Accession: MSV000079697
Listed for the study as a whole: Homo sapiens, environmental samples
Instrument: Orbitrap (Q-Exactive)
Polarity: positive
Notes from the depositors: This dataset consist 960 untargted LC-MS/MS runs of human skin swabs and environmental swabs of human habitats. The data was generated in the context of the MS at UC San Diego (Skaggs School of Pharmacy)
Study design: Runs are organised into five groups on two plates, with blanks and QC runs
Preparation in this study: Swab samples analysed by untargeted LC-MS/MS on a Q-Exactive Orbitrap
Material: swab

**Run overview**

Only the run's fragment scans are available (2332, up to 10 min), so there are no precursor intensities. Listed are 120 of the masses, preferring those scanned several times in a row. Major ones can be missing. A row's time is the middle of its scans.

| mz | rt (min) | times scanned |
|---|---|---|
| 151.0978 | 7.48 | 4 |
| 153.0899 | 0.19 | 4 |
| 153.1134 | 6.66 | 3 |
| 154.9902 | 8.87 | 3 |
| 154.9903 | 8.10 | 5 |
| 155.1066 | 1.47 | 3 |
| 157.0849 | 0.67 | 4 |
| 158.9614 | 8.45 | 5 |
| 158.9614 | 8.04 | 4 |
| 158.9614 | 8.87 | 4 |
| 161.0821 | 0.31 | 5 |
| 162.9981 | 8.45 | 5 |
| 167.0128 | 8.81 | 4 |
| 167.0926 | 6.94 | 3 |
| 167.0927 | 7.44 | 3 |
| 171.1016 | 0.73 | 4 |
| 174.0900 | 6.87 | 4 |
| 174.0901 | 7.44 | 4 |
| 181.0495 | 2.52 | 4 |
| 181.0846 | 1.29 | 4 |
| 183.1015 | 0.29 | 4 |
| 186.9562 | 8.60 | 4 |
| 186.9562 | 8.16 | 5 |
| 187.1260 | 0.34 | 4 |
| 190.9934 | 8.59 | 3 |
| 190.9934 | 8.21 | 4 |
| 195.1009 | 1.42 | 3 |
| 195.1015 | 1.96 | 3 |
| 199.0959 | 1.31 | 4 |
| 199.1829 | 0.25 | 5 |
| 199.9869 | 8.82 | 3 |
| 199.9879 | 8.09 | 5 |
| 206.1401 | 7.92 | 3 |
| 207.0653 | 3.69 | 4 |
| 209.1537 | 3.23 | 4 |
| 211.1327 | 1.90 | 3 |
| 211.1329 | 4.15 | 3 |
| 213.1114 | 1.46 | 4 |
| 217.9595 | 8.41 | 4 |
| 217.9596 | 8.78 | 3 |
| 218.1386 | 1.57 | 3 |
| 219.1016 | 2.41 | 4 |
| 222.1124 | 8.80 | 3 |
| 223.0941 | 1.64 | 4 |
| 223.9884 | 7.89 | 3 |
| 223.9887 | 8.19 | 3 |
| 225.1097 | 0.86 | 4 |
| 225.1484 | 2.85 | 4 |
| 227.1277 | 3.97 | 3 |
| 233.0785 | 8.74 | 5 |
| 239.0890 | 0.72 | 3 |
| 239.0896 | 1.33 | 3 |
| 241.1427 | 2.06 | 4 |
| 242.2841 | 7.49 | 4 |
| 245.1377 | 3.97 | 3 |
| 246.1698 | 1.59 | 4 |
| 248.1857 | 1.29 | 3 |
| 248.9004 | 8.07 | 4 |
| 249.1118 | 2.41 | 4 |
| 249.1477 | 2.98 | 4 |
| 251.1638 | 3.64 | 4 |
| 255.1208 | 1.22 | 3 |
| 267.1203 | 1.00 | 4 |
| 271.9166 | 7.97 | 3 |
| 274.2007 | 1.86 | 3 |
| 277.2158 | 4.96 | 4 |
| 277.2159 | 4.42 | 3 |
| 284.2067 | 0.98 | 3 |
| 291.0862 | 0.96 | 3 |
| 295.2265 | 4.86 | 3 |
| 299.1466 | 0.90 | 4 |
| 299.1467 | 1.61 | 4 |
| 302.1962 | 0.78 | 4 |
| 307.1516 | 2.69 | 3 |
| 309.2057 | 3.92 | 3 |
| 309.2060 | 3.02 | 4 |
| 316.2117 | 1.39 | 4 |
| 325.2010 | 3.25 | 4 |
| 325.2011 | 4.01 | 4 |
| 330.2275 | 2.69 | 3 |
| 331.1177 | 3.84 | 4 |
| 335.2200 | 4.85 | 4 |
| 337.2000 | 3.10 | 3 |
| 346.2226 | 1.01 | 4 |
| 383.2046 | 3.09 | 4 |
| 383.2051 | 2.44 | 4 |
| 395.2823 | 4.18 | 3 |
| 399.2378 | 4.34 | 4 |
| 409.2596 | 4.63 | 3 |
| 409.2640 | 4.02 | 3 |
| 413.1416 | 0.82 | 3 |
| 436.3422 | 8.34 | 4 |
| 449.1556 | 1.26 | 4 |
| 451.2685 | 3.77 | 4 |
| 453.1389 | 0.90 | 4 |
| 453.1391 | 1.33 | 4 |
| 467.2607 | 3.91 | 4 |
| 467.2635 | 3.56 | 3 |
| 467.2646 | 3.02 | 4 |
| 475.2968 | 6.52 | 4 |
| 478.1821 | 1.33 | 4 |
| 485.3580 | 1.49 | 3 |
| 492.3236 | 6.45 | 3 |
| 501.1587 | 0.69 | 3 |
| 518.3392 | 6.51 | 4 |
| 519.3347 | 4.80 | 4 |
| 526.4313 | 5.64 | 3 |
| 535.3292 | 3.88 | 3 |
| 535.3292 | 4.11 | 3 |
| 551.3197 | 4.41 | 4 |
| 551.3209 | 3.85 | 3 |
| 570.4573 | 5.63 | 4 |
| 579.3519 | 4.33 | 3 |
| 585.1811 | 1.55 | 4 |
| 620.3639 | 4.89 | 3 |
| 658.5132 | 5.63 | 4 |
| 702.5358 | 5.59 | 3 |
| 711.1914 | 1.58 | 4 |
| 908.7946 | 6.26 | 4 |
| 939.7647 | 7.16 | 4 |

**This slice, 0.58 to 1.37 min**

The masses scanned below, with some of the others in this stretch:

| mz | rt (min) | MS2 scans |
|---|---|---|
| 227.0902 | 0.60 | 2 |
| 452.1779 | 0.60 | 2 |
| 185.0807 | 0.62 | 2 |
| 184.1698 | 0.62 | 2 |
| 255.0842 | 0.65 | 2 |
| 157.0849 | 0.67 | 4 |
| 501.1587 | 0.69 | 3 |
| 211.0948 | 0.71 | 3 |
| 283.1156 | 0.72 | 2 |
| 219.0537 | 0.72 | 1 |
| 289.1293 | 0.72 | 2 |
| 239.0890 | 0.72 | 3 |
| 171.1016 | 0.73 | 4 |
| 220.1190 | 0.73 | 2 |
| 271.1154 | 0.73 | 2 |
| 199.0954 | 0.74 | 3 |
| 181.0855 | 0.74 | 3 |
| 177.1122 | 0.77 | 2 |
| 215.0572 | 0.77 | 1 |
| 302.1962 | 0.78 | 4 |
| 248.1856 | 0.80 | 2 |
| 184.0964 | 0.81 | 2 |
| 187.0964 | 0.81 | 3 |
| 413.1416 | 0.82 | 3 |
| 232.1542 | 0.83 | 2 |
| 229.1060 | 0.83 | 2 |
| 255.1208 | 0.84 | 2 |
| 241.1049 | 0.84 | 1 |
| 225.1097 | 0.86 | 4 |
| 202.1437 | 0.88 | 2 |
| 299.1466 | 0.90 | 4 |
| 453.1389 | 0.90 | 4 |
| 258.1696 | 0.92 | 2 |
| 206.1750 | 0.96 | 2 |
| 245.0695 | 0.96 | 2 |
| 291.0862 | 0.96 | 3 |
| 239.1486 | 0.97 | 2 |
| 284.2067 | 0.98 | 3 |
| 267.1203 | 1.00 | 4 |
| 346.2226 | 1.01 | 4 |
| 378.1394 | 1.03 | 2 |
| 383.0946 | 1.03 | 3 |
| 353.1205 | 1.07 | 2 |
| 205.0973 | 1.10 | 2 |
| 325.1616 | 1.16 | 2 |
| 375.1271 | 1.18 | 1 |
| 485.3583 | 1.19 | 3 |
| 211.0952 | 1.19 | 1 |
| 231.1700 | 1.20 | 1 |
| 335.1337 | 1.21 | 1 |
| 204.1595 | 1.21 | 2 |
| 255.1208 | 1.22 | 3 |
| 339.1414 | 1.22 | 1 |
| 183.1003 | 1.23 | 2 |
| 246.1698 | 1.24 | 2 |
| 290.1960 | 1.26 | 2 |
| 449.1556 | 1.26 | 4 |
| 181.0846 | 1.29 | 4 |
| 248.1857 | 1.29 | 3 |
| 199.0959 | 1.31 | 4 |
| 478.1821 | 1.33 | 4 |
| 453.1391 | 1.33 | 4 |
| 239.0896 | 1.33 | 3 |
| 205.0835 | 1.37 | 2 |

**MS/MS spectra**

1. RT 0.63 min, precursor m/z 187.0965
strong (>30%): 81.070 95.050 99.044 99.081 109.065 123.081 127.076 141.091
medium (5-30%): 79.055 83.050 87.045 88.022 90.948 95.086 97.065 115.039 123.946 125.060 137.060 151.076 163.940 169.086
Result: C9H15O4+; most likely C9H14O4 as [M+H]+. No structure assigned. Confidence 0.96.
Peaks:
169.086: C9H13O3+ (loss of H2O)
151.076: C9H11O2+ (loss of 2 H2O)
141.091: C8H13O2+ (loss of CH2O2)
137.060: C8H9O2+
127.076: C7H11O2+ (loss of C2H4O2)
125.060: C7H9O2+ (loss of C2H6O2)
115.039: C5H7O3+ (loss of C4H8O)
109.065: C7H9O+ (loss of C2H6O3)
99.081: C6H11O+ (loss of C3H4O3)
99.044: C5H7O2+ (loss of C4H8O2)
97.065: C6H9O+ (loss of C3H6O3)
95.086: C7H11+ (loss of C2H4O4)
95.050: C6H7O+ (loss of C3H8O3)
87.045: C4H7O2+
83.050: C5H7O+
81.070: C6H9+
79.055: C6H7+

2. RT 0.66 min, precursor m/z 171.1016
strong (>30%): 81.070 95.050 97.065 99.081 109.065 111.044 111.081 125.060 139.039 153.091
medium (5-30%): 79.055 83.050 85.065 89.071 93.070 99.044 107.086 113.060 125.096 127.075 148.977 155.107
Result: The ion is C9H15O3+. Confidence 1.00.
Peaks:
127.075: C7H11O2+ (loss of C2H4O)
125.060: C7H9O2+ (loss of C2H6O)
113.060: C6H9O2+ (loss of C3H6O)
111.081: C7H11O+ (loss of C2H4O2)
111.044: C6H7O2+ (loss of C3H8O)
109.065: C7H9O+ (loss of C2H6O2)
107.086: C8H11+ (loss of CH2O2 + H2O)
99.081: C6H11O+ (loss of C3H4O2)
99.044: C5H7O2+ (loss of C4H8O)
97.065: C6H9O+ (loss of C3H6O2)
95.050: C6H7O+ (loss of C3H8O2)
93.070: C7H9+ (loss of C2H6O3)
85.065: C5H9O+ (loss of C4H6O2)
83.050: C5H7O+ (loss of C4H8O2)
81.070: C6H9+ (loss of C3H6O3)
79.055: C6H7+ (loss of C3H8O3)

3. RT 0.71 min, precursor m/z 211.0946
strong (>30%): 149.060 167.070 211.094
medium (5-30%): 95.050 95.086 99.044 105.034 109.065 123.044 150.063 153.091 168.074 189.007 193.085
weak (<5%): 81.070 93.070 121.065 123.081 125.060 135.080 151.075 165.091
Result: Tentative composition C9H16NaO4+. This scan alone may not settle the call.

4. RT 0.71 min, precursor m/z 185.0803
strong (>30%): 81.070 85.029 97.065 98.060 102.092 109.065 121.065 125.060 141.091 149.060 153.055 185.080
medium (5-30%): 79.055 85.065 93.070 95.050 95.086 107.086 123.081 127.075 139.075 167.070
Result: C9H13O4+; most likely C9H12O4 as [M+H]+. No structure assigned. Confidence 0.80.
Peaks:
185.080: precursor
167.070: C9H11O3+ (loss of H2O)
153.055: C8H9O3+ (loss of CH4O)
149.060: C9H9O2+ (loss of 2 H2O)
141.091: C8H13O2+ (loss of CO2)
139.075: C8H11O2+ (loss of CH2O2)
127.075: C7H11O2+ (loss of C2H2O2)
125.060: C7H9O2+ (loss of C2H4O2)
121.065: C8H9O+ (loss of CH2O2 + H2O)
109.065: C7H9O+ (loss of C2H4O3)
107.086: C8H11+ (loss of CH2O4)
97.065: C6H9O+ (loss of C3H4O3)
95.086: C7H11+ (loss of C2H2O4)
95.050: C6H7O+ (loss of C3H6O3)
93.070: C7H9+ (loss of C2H4O4)
85.065: C5H9O+
85.029: C4H5O2+
81.070: C6H9+
79.055: C6H7+
Candidates for C9H12O4 [M+H]+, with the chance of each:
Vanylglycol, COc1cc(C(O)CO)ccc1O (0.16)
other (0.84)

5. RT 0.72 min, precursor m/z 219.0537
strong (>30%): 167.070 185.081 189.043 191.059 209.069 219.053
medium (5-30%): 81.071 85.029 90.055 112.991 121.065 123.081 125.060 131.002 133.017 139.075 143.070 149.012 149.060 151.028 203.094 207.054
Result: Likely iron adduct ion: FeC5H15N4O2+. This scan alone may not settle the call. Confidence 0.87.

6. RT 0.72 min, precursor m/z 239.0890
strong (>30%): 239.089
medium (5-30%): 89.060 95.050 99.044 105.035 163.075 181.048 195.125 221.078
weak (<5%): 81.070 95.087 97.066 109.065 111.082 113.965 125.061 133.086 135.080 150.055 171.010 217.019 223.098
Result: The ion is C10H16NaO5+. This scan alone may not settle the call.

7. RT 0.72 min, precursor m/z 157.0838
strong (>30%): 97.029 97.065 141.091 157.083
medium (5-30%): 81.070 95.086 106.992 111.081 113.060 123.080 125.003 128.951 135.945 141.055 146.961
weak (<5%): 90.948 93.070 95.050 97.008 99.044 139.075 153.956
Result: Tentative composition C6H14NaO3+. This spectrum alone may not be enough to confirm it.

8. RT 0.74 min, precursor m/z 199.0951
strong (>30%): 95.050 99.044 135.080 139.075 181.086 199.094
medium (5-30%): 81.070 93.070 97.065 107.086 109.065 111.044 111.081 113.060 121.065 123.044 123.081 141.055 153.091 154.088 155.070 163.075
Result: Precursor loses H2O to 181.086, 2 H2O to 163.075, C2H4O2 to 139.075. By mass alone: 141.055 C7H9O3+, 123.044 C7H7O2+, 121.065 C8H9O+, 113.060 C6H9O2+, 111.081 C7H11O+, 111.044 C6H7O2+, 109.065 C7H9O+, 107.086 C8H11+, 99.044 C5H7O2+, 97.065 C6H9O+, 95.050 C6H7O+, 93.070 C7H9+, 81.070 C6H9+. Formula: undetermined. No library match.

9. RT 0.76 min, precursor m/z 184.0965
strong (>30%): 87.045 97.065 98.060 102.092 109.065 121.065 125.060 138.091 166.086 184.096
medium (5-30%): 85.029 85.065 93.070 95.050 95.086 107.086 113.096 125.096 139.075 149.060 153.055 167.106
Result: The ion is C9H14NO3+. Confidence 1.00.
Peaks:
184.096: precursor
166.086: C9H12NO2+ (loss of H2O)
153.055: C8H9O3+ (loss of CH5N)
149.060: C9H9O2+ (loss of H2O + NH3)
139.075: C8H11O2+ (loss of CH3NO)
138.091: C8H12NO+ (loss of CH2O2)
125.060: C7H9O2+ (loss of C2H5NO)
121.065: C8H9O+ (loss of CH5NO2)
113.096: C7H13O+ (loss of C2HNO2)
109.065: C7H9O+ (loss of C2H5NO2)
107.086: C8H11+ (loss of CH3NO3)
102.092: C5H12NO+ (loss of C4H2O2)
98.060: C5H8NO+ (loss of C4H6O2)
97.065: C6H9O+ (loss of C3H5NO2)
95.086: C7H11+ (loss of C2H3NO3)
95.050: C6H7O+ (loss of C3H7NO2)
93.070: C7H9+ (loss of C2H5NO3)
87.045: C4H7O2+ (loss of C5H7NO)
85.065: C5H9O+ (loss of C4H5NO2)
85.029: C4H5O2+ (loss of C5H9NO)

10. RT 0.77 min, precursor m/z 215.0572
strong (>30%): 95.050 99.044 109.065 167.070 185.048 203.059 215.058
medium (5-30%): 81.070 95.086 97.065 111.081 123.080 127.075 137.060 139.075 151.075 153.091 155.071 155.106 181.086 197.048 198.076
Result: By mass alone: 155.071 C8H11O3+, 127.075 C7H11O2+, 111.081 C7H11O+, 109.065 C7H9O+, 99.044 C5H7O2+, 97.065 C6H9O+, 95.086 C7H11+, 95.050 C6H7O+, 81.070 C6H9+. Formula: undetermined. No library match.

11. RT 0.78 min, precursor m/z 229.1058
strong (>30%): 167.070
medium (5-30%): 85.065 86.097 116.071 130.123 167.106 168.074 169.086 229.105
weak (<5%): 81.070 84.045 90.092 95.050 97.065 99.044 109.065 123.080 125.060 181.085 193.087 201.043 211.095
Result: By mass alone: 169.086 C9H13O3+, 86.097 C5H12N+, 85.065 C5H9O+. Formula: undetermined. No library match.

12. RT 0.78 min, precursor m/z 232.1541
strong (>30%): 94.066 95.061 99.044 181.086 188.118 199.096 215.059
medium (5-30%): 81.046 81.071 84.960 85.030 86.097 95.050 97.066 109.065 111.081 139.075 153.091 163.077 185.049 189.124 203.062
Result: Tentative composition C11H22NO4+. Some main peaks are unassigned, so the spectrum may be mixed.

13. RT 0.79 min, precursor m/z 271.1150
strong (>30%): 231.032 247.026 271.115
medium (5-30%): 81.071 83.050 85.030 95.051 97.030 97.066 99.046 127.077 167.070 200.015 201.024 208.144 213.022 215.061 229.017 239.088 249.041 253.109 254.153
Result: Precursor loses CH4O to 239.088. Formula: undetermined. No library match.

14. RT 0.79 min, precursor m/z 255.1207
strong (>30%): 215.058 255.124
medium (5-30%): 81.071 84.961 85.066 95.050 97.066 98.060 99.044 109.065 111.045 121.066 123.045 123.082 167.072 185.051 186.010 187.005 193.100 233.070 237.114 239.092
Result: By mass alone: 99.044 C5H7O2+, 98.060 C5H8NO+. Formula: undetermined. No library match.

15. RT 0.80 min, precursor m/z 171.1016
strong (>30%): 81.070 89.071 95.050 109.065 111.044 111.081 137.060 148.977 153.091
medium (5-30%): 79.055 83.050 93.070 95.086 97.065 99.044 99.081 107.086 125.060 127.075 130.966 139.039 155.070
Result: The ion is C9H15O3+. Confidence 1.00.
Peaks:
155.070: C8H11O3+ (loss of CH4)
137.060: C8H9O2+
127.075: C7H11O2+ (loss of C2H4O)
125.060: C7H9O2+ (loss of C2H6O)
111.081: C7H11O+ (loss of C2H4O2)
111.044: C6H7O2+ (loss of C3H8O)
109.065: C7H9O+ (loss of C2H6O2)
107.086: C8H11+ (loss of CH2O2 + H2O)
99.081: C6H11O+ (loss of C3H4O2)
99.044: C5H7O2+ (loss of C4H8O)
97.065: C6H9O+ (loss of C3H6O2)
95.086: C7H11+ (loss of C2H4O3)
95.050: C6H7O+ (loss of C3H8O2)
93.070: C7H9+ (loss of C2H6O3)
83.050: C5H7O+ (loss of C4H8O2)
81.070: C6H9+ (loss of C3H6O3)
79.055: C6H7+ (loss of C3H8O3)

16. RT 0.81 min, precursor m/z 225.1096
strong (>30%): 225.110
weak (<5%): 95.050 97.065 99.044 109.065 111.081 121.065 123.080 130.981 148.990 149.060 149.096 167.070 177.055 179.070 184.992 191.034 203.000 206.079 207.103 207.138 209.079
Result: C10H18NaO4+; most likely C10H18O4 as [M+Na]+. No structure assigned.

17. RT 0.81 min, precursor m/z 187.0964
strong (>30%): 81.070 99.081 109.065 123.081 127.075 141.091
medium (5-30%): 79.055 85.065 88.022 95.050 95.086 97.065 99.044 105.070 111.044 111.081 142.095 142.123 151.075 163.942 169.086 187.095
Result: C9H15O4+; most likely C9H14O4 as [M+H]+. No structure assigned. Confidence 0.94.
Peaks:
187.095: precursor
169.086: C9H13O3+ (loss of H2O)
151.075: C9H11O2+ (loss of 2 H2O)
141.091: C8H13O2+ (loss of CH2O2)
127.075: C7H11O2+ (loss of C2H4O2)
111.081: C7H11O+ (loss of C2H4O3)
111.044: C6H7O2+ (loss of C3H8O2)
109.065: C7H9O+ (loss of C2H6O3)
105.070: C8H9+
99.081: C6H11O+ (loss of C3H4O3)
99.044: C5H7O2+ (loss of C4H8O2)
97.065: C6H9O+ (loss of C3H6O3)
95.086: C7H11+ (loss of C2H4O4)
95.050: C6H7O+ (loss of C3H8O3)
85.065: C5H9O+
81.070: C6H9+
79.055: C6H7+

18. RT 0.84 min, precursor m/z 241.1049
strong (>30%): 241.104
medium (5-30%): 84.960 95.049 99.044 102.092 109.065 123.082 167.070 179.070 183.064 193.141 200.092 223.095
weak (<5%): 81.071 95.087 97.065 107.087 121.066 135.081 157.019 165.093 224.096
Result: Tentative composition C10H18NaO5+. May be an in-source fragment.

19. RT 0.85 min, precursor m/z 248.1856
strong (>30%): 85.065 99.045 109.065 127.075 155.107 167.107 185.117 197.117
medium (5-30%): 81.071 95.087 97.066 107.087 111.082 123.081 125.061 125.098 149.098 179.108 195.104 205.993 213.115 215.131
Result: C12H26NO4+; most likely C12H22O4 as [M+NH4]+. No structure assigned. Confidence 0.80.
Peaks:
185.117: C10H17O3+
167.107: C10H15O2+
155.107: C9H15O2+
127.075: C7H11O2+
109.065: C7H9O+
99.045: C5H7O2+
85.065: C5H9O+

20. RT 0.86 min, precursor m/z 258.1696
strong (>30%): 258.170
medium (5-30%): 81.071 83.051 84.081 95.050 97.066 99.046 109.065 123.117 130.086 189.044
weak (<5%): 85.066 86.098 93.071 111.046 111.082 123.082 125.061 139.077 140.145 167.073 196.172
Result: Tentative composition C13H24NO4+. This scan alone may not settle the call. Confidence 0.74.
Peaks:
258.170: precursor
130.086: C6H12NO2+
123.117: C9H15+
109.065: C7H9O+
95.050: C6H7O+
84.081: C5H10N+
81.071: C6H9+

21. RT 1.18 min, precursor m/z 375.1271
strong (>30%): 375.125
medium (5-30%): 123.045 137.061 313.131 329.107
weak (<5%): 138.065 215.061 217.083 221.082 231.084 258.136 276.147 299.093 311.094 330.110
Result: Tentative composition C14H24NaO10+. This scan alone may not settle the call.

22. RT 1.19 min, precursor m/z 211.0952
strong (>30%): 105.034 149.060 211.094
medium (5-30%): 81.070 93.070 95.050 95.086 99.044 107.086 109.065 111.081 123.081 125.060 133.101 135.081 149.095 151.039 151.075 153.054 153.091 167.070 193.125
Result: Precursor loses C2H4O2 to 151.075. By mass alone: 125.060 C7H9O2+, 111.081 C7H11O+, 109.065 C7H9O+, 107.086 C8H11+, 99.044 C5H7O2+, 95.086 C7H11+, 95.050 C6H7O+, 93.070 C7H9+, 81.070 C6H9+. Formula: undetermined. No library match.

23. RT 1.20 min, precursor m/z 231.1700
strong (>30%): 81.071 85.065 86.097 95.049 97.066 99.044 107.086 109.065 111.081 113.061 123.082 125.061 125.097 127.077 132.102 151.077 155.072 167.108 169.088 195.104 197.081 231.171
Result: C11H23N2O3+; most likely C11H22N2O3 as [M+H]+. No structure assigned.

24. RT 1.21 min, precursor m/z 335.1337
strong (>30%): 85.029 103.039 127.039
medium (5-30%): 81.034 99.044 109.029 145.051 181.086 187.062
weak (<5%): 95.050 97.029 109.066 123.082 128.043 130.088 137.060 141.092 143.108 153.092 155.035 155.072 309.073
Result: C14H23O9+; most likely C14H22O9 as [M+H]+. No structure assigned. Confidence 0.75.
Peaks:
181.086: C10H13O3+
141.092: C8H13O2+
127.039: C6H7O3+
109.029: C6H5O2+
103.039: C4H7O3+
99.044: C5H7O2+
95.050: C6H7O+
85.029: C4H5O2+
81.034: C5H5O+

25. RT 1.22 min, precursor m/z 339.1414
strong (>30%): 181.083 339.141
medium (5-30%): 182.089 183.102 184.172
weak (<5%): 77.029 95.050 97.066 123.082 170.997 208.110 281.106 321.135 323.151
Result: Tentative composition C15H24NaO7+. This spectrum alone may not be enough to confirm it. Confidence 0.60.
Peaks:
339.141: precursor
183.102: C10H15O3+
181.083: C8H14NaO3+

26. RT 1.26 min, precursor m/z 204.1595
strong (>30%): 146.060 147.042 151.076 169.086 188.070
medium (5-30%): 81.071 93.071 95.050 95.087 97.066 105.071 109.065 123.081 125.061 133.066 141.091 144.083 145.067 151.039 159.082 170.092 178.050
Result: Tentative composition C10H22NO3+. This scan alone may not settle the call. Some main peaks are unassigned, so the spectrum may be mixed.

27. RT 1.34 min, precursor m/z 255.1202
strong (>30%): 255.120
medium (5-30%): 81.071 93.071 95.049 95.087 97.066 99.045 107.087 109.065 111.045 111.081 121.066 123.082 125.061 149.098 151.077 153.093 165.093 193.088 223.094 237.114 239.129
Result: Tentative composition C11H20NaO5+. This spectrum alone may not be enough to confirm it.

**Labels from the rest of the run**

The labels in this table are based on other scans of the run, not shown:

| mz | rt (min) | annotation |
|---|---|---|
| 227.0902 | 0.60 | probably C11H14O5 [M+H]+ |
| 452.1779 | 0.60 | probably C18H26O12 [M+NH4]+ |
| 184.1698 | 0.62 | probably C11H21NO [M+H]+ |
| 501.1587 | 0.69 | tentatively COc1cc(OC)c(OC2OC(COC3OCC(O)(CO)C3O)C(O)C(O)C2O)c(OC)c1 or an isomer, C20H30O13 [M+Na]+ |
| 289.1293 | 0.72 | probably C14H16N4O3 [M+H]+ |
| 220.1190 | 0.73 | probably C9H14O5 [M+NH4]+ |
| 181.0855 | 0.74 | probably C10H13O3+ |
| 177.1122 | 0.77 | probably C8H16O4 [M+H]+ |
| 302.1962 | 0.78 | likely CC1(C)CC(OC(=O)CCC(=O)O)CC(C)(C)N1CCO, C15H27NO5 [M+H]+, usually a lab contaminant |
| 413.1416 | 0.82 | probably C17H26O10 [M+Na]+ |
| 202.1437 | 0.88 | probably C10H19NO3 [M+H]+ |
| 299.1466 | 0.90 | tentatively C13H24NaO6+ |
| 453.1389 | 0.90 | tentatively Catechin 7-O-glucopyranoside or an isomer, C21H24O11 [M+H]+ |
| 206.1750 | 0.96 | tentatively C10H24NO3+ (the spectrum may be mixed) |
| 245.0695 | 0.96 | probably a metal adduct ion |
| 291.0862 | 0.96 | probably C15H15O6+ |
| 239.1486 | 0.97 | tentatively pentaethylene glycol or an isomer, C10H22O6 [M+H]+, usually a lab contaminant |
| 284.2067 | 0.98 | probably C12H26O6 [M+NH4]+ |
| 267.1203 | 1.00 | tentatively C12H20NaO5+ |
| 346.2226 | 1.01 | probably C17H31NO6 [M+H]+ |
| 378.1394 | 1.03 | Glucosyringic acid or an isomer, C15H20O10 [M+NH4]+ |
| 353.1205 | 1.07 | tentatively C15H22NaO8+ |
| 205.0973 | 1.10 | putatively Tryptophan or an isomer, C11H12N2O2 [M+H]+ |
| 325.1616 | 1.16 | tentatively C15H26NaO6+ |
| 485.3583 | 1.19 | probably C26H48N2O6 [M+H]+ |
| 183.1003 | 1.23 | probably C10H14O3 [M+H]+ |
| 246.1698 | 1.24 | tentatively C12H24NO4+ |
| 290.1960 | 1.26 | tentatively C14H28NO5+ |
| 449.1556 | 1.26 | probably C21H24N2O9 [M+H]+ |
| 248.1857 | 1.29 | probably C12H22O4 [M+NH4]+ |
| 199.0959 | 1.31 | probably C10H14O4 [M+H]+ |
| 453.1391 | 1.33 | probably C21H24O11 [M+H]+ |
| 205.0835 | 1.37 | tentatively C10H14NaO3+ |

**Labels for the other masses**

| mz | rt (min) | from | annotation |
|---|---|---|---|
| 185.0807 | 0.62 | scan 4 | probably C9H12O4 [M+H]+ |
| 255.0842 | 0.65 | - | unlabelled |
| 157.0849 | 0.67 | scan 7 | tentatively C6H14NaO3+ |
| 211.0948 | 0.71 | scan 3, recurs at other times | tentatively C9H16NaO4+ (perhaps background, or a peak's tail) |
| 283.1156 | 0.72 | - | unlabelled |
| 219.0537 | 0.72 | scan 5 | probably an iron adduct ion |
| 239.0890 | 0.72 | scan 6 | probably C10H16NaO5+ |
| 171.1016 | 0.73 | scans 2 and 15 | C9H15O3+ |
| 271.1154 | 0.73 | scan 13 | unlabelled |
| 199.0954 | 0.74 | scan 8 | unlabelled |
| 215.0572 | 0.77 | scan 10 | unlabelled |
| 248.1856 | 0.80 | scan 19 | probably C12H22O4 [M+NH4]+ |
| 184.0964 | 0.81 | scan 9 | C9H14NO3+ |
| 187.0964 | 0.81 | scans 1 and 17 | probably C9H14O4 [M+H]+ |
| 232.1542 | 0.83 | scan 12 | tentatively C11H22NO4+ (the spectrum may be mixed) |
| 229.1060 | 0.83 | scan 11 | unlabelled |
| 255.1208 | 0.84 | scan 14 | unlabelled |
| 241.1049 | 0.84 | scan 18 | tentatively C10H18NaO5+ |
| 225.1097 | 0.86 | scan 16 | probably C10H18O4 [M+Na]+ |
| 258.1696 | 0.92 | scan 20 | tentatively C13H24NO4+ |
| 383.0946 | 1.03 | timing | probably [M+Na]+ of the molecule that gives 378.1394 (Glucosyringic acid or an isomer) |
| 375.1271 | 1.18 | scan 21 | tentatively C14H24NaO10+ |
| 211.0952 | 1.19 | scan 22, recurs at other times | unlabelled (perhaps background, or a peak's tail) |
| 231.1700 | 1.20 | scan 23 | probably C11H22N2O3 [M+H]+ |
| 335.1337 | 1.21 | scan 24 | probably C14H22O9 [M+H]+ |
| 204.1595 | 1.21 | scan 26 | tentatively C10H22NO3+ (the spectrum may be mixed) |
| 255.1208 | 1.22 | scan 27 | tentatively C11H20NaO5+ |
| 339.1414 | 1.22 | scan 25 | tentatively C15H24NaO7+ |
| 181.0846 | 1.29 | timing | probably [M+H-H2O]+ of the molecule that gives 199.0959 (C10H14O4) |
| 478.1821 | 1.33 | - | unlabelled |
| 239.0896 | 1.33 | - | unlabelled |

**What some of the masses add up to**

- At 1.03 min, 2 masses probably come from one molecule, Glucosyringic acid or an isomer (C15H20O10): 378.1394 [M+NH4]+ and 383.0946 [M+Na]+.
- At 1.31 min, 2 masses probably come from one molecule, C10H14O4: 199.0959 [M+H]+ and 181.0846 [M+H-H2O]+.